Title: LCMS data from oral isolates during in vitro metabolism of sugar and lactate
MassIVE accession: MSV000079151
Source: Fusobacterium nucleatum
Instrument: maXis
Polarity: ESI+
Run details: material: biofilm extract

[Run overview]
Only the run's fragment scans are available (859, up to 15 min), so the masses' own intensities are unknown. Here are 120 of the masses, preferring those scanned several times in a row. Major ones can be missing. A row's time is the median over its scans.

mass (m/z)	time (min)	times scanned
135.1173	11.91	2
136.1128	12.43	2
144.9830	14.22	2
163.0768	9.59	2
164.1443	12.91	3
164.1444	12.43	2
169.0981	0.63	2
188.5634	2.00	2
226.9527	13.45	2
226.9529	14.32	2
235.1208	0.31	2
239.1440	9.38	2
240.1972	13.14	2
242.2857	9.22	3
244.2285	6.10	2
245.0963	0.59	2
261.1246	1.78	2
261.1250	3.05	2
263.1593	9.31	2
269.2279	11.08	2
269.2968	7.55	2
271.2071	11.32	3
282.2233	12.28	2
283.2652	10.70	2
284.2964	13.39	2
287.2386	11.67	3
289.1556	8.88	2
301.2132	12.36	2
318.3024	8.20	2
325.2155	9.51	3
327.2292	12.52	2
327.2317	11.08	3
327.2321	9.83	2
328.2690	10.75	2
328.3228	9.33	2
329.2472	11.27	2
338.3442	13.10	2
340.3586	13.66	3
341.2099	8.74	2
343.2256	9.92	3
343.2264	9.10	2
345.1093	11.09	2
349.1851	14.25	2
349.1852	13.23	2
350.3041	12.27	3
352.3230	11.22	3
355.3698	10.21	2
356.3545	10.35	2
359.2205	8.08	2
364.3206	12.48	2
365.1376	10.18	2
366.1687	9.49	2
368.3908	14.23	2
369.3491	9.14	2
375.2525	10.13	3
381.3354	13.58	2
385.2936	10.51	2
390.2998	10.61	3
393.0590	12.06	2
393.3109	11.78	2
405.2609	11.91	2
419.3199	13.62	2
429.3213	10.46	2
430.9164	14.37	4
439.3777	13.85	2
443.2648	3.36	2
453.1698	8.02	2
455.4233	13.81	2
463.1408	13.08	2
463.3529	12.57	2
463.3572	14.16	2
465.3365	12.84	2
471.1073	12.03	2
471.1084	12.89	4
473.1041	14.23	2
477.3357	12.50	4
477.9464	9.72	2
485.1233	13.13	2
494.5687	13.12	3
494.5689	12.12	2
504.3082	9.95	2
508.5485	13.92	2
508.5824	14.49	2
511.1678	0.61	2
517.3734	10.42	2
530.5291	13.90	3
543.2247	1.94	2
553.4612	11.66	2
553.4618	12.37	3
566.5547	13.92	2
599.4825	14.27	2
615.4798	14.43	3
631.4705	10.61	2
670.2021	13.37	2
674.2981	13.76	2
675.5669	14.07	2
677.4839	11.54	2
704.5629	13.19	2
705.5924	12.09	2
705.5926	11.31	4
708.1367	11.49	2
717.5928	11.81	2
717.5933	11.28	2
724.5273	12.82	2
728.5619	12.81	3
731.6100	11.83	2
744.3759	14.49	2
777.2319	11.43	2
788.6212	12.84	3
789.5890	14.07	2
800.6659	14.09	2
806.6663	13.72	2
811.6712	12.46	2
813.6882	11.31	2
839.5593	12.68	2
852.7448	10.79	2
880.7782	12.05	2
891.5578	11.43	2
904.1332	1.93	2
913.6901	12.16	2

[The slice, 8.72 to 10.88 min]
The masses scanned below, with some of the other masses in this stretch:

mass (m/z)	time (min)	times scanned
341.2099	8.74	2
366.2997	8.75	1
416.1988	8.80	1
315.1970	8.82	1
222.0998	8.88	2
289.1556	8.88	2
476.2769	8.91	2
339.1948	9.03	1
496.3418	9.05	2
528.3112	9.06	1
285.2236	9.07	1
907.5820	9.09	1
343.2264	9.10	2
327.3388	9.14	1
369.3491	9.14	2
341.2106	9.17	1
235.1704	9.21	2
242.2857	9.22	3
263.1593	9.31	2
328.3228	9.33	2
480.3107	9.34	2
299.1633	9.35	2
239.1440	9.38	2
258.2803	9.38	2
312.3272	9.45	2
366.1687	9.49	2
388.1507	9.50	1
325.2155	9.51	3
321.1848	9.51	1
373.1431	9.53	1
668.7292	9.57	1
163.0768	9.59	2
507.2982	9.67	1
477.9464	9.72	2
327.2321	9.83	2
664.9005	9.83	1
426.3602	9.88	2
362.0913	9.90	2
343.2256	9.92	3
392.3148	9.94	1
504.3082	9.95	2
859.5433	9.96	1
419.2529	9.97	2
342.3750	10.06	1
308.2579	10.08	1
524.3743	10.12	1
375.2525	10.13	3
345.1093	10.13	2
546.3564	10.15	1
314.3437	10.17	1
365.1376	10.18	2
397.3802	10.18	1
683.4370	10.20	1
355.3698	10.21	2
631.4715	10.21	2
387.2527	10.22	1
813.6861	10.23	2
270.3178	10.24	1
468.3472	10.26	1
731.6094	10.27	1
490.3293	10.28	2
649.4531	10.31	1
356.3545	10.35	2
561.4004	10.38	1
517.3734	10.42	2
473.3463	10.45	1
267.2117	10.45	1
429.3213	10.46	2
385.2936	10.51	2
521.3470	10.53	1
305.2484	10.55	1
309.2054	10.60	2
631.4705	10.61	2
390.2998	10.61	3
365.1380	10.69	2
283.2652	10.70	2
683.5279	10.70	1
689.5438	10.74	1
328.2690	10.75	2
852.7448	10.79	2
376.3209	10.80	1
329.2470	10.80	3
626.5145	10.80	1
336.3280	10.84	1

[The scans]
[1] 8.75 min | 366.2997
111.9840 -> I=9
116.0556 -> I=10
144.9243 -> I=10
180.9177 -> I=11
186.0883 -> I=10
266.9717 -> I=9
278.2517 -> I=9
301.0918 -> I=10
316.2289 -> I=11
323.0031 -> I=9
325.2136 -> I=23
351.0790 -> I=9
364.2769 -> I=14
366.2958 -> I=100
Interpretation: Best ion formula, uncertain: C20H41NNaO3+. Another ion of the same compound would help confirm this.

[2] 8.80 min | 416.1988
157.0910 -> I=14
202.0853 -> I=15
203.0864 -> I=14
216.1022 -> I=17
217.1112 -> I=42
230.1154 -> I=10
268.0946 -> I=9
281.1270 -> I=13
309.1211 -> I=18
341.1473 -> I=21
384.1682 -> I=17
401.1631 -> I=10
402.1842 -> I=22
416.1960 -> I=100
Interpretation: Best ion formula, uncertain: C25H26N3O3+.
Possible structures for C25H25N3O3 [M+H]+ (probability): COC(=O)c1ccc2c(c1)C(C)(C)C(=CC=C1C(=O)N(c3ccccc3)N=C1C)N2C: 7% | COC(=O)c1ccc2c(c1)N(C)C(=CC=C1C(=O)N(c3ccccc3)N=C1C)C2(C)C: 6% | other: 87%
Peaks: 416.1960 precursor | 402.1842 C24H24N3O3+ (loss of CH2) | 384.1682 C24H22N3O2+ (loss of CH4O) | 309.1211 C18H17N2O3+ | 281.1270 C17H17N2O2+ | 268.0946 C16H14NO3+ | 230.1154 C14H16NO2+ | 216.1022 C13H14NO2+ | 203.0864 C16H11+ | 202.0853 C12H12NO2+

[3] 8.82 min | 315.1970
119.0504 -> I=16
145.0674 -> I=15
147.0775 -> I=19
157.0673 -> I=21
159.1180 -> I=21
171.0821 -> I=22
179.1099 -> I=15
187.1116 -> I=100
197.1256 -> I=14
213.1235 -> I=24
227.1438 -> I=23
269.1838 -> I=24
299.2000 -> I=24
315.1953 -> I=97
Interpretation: Tentatively CC(C)c1ccc2c(c1)C(=O)CC1C(C)(C(=O)O)CCCC21C or a related isomer (C20H26O3, [M+H]+).

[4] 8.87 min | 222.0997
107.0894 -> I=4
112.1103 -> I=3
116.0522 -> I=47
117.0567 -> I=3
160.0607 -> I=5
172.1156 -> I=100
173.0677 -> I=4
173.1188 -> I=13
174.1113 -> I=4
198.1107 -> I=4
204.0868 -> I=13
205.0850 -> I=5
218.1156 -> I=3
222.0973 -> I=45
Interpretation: Best ion formula, uncertain: C9H20NOS2+.
Possible structures for C9H19NOS2 [M+H]+ (probability): hydroxy N,N-dibutylcarbamodithioate, CCCCN(CCCC)C(=S)SO: 53% | other: 47%
Peaks: 222.0973 precursor | 204.0868 C9H18NS2+ (loss of H2O) | 172.1156 C9H18NS+ (loss of H2OS) | 116.0522 C5H10NS+

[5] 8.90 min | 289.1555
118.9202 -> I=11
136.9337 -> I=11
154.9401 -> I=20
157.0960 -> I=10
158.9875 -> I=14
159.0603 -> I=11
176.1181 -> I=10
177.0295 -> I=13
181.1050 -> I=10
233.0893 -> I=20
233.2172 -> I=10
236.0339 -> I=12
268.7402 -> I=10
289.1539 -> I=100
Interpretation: Best ion formula, uncertain: C12H27NaO4P+. A better scan would help confirm this.

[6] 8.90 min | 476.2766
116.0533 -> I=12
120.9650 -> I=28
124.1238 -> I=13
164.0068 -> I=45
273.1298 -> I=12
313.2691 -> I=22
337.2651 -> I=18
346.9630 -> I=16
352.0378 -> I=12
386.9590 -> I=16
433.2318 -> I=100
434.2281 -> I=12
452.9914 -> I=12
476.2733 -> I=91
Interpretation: A weak lead: PE O-16:0, C21H44NO7P, [M+Na]+.
Peaks: 476.2733 precursor | 434.2281 C18H38NNaO7P+ (loss of C3H6) | 433.2318 C19H39NaO7P+ (loss of C2H5N) | 164.0068 C2H8NNaO4P+

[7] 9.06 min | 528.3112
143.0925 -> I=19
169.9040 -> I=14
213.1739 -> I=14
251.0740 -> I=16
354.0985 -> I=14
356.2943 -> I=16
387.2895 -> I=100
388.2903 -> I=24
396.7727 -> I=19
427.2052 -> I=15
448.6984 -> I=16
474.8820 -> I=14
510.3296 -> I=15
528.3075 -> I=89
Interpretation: [M+H]+ of LPE 22:5, C27H46NO7P (rule-based lipid annotation).
Peaks: 528.3075 precursor | 387.2895 C25H39O3+ | 356.2943 C24H38NO+

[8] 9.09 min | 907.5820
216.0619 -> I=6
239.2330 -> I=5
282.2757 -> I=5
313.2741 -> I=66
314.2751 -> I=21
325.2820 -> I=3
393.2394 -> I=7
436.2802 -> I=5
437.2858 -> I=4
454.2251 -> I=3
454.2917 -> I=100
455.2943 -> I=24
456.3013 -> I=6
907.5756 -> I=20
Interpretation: Ion formula C42H89N2O14P2+; adduct and structure open. Class: Glycerophospholipids.
Peaks: 907.5756 precursor | 282.2757 C18H36NO+ | 216.0619 C5H15NO6P+

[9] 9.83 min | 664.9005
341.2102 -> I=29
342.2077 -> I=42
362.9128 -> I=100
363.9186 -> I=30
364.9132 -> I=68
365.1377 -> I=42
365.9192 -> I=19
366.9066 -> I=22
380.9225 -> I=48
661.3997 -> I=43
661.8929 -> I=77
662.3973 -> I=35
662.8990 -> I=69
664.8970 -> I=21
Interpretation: Likely inorganic or metal-containing ion. A better scan would help confirm this.

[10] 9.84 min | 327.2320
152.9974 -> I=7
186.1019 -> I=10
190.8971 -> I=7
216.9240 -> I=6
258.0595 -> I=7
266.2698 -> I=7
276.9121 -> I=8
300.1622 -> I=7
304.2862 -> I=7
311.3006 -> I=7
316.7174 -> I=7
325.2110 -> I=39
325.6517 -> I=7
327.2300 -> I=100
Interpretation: Best ion formula, uncertain: C20H32NaO2+. Another ion of the same compound would help confirm this.

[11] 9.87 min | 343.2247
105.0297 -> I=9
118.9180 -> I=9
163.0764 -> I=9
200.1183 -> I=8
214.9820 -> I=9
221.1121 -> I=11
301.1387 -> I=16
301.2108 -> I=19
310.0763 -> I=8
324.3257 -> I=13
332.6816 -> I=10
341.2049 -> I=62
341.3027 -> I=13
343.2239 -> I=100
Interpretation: Best ion formula, uncertain: C20H32NaO3+. A better scan would help confirm this.

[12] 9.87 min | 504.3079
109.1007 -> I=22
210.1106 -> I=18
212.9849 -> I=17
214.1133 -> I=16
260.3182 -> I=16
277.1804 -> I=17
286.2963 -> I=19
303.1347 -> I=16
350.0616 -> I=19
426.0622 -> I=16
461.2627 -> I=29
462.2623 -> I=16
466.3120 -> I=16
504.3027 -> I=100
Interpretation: Best ion formula, uncertain: C23H48NNaO7P+. A better scan would help confirm this.

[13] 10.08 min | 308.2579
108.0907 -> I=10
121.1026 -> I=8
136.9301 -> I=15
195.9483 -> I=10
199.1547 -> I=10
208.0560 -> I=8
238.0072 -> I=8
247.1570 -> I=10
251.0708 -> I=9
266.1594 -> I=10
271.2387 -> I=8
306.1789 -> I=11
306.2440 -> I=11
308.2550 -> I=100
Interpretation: Best ion formula, uncertain: C17H35NNaO2+. Another ion of the same compound would help confirm this.

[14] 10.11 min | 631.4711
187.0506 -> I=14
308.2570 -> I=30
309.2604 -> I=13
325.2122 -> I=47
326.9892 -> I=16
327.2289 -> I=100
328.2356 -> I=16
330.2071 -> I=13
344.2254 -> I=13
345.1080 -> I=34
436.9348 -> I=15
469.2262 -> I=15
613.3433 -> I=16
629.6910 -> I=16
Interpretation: Best ion formula, uncertain: C40H64NaO4+. A better scan would help confirm this. Some main peaks are unassigned, so the spectrum may be mixed.

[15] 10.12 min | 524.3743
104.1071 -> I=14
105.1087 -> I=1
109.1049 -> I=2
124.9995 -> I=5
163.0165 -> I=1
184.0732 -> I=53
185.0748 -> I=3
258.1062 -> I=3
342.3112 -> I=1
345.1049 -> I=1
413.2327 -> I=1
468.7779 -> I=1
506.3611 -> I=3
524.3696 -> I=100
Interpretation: Level 3: LPC 18:0 | C26H54NO7P | [M+H]+.
Peaks: 524.3696 precursor | 506.3611 C26H53NO6P+ (loss of H2O) | 124.9995 C2H6O4P+ | 104.1071 C5H14NO+

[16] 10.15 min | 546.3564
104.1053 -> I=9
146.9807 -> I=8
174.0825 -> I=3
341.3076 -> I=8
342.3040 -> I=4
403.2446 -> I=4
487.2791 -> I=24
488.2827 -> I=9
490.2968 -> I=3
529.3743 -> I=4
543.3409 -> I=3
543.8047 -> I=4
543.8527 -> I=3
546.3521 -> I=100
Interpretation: Comes out with scan 15, and together they fit one molecule, C26H54NO7P, as [M+H]+ there and [M+Na]+ here. A weak lead: LPC 18:0, C26H54NO7P, [M+Na]+.
Peaks: 546.3521 precursor | 487.2791 C23H45NaO7P+ (loss of C3H9N) | 146.9807 C2H5NaO4P+ | 104.1053 C5H14NO+

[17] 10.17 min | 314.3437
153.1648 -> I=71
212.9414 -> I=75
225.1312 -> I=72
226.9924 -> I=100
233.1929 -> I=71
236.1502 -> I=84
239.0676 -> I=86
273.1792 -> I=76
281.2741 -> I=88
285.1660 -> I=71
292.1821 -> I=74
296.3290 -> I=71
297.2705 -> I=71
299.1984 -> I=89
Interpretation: Best ion formula, uncertain: C20H44NO+. A better scan would help confirm this.

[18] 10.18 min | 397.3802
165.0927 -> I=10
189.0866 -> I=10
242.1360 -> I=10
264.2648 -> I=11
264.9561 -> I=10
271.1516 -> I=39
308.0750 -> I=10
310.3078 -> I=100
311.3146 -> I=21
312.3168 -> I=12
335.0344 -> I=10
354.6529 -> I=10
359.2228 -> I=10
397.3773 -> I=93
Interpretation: Ion C24H49N2O2+, likely [M+H]+ of C24H48N2O2; structure open. A better scan would help confirm this.
Peaks: 397.3773 precursor | 310.3078 C20H40NO+ (loss of C4H9NO) | 264.2648 C18H34N+

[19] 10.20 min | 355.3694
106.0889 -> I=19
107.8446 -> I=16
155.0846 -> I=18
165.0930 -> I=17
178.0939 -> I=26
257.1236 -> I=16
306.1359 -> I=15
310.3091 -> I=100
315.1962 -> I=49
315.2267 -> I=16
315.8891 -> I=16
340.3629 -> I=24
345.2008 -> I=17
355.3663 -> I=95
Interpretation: Best ion formula, uncertain: C22H47N2O+. A better scan would help confirm this. Some main peaks are unassigned, so the spectrum may be mixed.

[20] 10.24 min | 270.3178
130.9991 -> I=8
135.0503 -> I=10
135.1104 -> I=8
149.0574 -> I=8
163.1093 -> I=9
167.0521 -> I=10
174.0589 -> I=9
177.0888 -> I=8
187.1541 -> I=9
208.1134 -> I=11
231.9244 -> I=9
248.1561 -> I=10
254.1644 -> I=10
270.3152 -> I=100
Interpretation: Best ion formula, uncertain: C18H40N+. A better scan would help confirm this.

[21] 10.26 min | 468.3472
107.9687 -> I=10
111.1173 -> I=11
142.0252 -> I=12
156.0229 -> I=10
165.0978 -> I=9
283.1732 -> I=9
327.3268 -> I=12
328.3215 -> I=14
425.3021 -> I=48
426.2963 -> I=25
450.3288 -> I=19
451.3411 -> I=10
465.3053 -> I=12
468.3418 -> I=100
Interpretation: Ion formula C23H51NO6P+; adduct and structure open. A better scan would help confirm this.

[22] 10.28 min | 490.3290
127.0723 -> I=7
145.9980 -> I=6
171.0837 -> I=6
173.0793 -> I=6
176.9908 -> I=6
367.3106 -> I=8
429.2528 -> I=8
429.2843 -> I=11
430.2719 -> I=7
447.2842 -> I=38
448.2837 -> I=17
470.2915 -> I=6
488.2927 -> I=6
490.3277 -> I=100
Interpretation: Ion formula C23H50NNaO6P+; adduct and structure open. A better scan would help confirm this.

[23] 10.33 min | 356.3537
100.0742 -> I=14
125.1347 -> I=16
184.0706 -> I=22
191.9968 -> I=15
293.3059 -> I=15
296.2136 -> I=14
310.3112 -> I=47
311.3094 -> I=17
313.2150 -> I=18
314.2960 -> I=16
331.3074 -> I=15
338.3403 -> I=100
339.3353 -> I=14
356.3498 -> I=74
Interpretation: Ion formula C22H46NO2+; adduct and structure open.

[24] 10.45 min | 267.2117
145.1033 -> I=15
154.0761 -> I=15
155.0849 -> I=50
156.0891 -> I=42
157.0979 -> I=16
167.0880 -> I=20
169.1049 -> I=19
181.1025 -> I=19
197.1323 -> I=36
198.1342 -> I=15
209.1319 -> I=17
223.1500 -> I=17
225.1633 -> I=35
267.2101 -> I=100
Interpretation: Best ion formula, uncertain: C20H27+.

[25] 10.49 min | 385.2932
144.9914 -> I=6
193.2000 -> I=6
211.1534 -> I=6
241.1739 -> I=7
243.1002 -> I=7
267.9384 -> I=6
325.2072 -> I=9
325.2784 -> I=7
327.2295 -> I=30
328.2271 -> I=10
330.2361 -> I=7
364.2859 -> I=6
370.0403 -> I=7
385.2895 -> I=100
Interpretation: Unknown.

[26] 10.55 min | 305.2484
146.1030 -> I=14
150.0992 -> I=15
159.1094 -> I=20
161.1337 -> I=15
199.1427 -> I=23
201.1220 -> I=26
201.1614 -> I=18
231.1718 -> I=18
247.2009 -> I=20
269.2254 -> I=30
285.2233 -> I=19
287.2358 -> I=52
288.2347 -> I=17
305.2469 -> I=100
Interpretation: Ion formula C20H33O2+; adduct and structure open.

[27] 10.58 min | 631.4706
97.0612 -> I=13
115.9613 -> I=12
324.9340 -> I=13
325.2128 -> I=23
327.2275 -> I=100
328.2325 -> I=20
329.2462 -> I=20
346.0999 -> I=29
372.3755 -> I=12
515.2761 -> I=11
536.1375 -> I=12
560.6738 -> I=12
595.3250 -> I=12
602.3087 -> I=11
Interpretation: Best ion formula, uncertain: C40H64NaO4+. A better scan would help confirm this.

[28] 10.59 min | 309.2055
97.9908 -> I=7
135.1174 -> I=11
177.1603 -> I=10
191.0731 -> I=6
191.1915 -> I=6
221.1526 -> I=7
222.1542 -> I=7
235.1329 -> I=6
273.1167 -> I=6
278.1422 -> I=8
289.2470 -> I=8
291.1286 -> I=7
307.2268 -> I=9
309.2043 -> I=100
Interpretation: Best ion formula, uncertain: C16H30NaO4+. A better scan would help confirm this.

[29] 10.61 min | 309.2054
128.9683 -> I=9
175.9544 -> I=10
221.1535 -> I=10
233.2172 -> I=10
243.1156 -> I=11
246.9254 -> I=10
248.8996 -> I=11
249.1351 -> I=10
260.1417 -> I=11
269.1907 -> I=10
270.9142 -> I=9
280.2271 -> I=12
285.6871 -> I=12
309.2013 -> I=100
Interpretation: Best ion formula, uncertain: C16H30NaO4+. A better scan would help confirm this.

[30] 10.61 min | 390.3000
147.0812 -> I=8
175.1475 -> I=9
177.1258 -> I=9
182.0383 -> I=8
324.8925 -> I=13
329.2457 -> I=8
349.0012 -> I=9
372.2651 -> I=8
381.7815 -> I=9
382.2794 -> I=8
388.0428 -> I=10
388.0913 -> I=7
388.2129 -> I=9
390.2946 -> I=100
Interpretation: Best ion formula, uncertain: C22H41NNaO3+. Another ion of the same compound would help confirm this.

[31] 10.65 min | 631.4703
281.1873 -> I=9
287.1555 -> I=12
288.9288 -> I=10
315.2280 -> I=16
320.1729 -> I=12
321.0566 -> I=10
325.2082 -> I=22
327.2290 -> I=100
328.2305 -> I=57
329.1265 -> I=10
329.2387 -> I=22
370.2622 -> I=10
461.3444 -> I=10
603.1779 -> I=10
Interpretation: Best ion formula, uncertain: C40H64NaO4+. A better scan would help confirm this.
Peaks: 461.3444 C32H45O2+

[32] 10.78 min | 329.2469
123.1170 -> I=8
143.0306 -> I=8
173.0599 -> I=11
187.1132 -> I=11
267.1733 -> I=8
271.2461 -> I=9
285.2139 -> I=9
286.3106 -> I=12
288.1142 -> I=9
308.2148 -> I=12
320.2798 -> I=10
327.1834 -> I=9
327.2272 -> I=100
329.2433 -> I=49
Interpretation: Candidate ion formulas, none certain: C22H33O2+ 0.29.

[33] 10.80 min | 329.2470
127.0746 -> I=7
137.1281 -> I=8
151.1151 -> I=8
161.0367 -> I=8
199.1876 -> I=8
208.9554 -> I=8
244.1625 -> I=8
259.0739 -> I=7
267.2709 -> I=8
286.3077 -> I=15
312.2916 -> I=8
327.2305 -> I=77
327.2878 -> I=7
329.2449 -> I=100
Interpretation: Candidate ion formulas, none certain: C17H33N2O4+ 0.21; C22H33O2+ 0.15.

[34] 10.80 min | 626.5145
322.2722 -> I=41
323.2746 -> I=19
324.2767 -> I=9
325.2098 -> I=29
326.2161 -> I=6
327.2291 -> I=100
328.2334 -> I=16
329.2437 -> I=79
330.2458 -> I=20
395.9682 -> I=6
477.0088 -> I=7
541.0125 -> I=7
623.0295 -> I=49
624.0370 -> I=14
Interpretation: Best ion formula, uncertain: C40H68NO4+. Another ion of the same compound would help confirm this.
Peaks: 329.2437 C22H33O2+ | 327.2291 C22H31O2+ | 322.2722 C20H36NO2+

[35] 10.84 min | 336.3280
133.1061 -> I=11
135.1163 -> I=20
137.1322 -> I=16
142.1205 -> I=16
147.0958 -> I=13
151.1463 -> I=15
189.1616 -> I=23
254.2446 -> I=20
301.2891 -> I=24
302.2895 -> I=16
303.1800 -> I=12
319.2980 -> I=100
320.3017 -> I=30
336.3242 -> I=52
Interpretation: Best ion formula, uncertain: C22H42NO+.
Peaks: 336.3242 precursor | 319.2980 C22H39O+ (loss of NH3) | 301.2891 C22H37+ (loss of H2O + NH3) | 254.2446 C16H32NO+ (loss of C6H10) | 151.1463 C11H19+ | 142.1205 C8H16NO+ | 137.1322 C10H17+ | 135.1163 C10H15+

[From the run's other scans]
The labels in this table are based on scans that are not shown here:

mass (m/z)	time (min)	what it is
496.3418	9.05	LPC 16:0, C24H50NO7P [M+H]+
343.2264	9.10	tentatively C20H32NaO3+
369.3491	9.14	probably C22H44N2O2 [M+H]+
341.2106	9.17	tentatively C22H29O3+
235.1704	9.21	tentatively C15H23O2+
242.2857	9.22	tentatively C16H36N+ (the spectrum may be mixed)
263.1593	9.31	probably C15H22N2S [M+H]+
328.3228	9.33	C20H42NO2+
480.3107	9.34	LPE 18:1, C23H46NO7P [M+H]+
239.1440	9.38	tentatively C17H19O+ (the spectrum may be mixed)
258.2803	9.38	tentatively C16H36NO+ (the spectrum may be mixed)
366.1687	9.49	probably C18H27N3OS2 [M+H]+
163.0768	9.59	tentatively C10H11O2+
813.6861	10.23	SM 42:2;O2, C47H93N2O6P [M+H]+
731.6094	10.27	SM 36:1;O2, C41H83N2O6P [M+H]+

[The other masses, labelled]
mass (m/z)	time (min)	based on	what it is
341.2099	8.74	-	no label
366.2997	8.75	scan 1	tentatively C20H41NNaO3+
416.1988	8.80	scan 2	tentatively C25H26N3O3+
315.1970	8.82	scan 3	tentatively CC(C)c1ccc2c(c1)C(=O)CC1C(C)(C(=O)O)CCCC21C or an isomer, C20H26O3 [M+H]+
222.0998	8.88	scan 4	tentatively C9H20NOS2+
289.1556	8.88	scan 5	tentatively C12H27NaO4P+
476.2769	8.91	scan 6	tentatively PE O-16:0, C21H44NO7P [M+Na]+
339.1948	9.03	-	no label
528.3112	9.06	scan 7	LPE 22:5, C27H46NO7P [M+H]+
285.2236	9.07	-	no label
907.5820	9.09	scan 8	C42H89N2O14P2+
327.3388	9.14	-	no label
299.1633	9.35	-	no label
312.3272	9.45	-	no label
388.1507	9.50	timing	probably [M+Na]+ of the molecule that gives 366.1687 (C18H27N3OS2)
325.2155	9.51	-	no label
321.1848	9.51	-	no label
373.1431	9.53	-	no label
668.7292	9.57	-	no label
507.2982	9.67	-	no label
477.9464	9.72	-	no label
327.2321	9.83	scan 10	tentatively C20H32NaO2+
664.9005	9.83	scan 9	probably an inorganic or metal-containing ion
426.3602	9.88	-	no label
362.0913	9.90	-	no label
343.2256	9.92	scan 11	tentatively C20H32NaO3+
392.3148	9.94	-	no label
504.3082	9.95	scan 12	tentatively C23H48NNaO7P+
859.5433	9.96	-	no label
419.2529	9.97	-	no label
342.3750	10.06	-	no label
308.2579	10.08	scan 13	tentatively C17H35NNaO2+
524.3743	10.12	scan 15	LPC 18:0, C26H54NO7P [M+H]+
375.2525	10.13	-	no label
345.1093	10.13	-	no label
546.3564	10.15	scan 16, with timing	probably [M+Na]+ of the molecule that gives 524.3743 (LPC 18:0)
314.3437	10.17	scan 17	tentatively C20H44NO+
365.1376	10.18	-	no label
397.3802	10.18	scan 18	probably C24H48N2O2 [M+H]+
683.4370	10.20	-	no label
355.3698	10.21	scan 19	tentatively C22H47N2O+ (the spectrum may be mixed)
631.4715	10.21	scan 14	tentatively C40H64NaO4+ (the spectrum may be mixed)
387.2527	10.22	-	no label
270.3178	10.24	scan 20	tentatively C18H40N+
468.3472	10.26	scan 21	probably C23H51NO6P+
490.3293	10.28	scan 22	probably C23H50NNaO6P+
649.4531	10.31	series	likely a PEG-type polymer or detergent, in a series 44.026 Da apart in neutral mass
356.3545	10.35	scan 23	probably C22H46NO2+
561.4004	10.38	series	likely a PEG-type polymer or detergent, in a series 44.026 Da apart in neutral mass
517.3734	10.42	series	likely a PEG-type polymer or detergent, in a series 44.026 Da apart in neutral mass
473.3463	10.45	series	likely a PEG-type polymer or detergent, in a series 44.026 Da apart in neutral mass
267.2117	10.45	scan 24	tentatively C20H27+
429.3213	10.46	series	likely a PEG-type polymer or detergent, in a series 44.026 Da apart in neutral mass
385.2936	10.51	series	likely a PEG-type polymer or detergent, in a series 44.026 Da apart in neutral mass
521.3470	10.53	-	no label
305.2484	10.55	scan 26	probably C20H33O2+
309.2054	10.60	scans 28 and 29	tentatively C16H30NaO4+
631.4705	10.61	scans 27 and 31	tentatively C40H64NaO4+
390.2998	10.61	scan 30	tentatively C22H41NNaO3+
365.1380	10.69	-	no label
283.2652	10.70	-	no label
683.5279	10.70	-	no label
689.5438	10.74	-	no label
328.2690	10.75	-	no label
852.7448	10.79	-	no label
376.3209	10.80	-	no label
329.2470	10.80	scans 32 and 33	no label
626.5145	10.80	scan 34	tentatively C40H68NO4+
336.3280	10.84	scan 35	tentatively C22H42NO+

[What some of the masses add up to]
- At 9.49 min, 2 masses probably come from one molecule, C18H27N3OS2: 366.1687 [M+H]+ and 388.1507 [M+Na]+.
- At 10.12 min, 2 masses probably come from one molecule, LPC 18:0 (C26H54NO7P): 524.3743 [M+H]+ and 546.3564 [M+Na]+.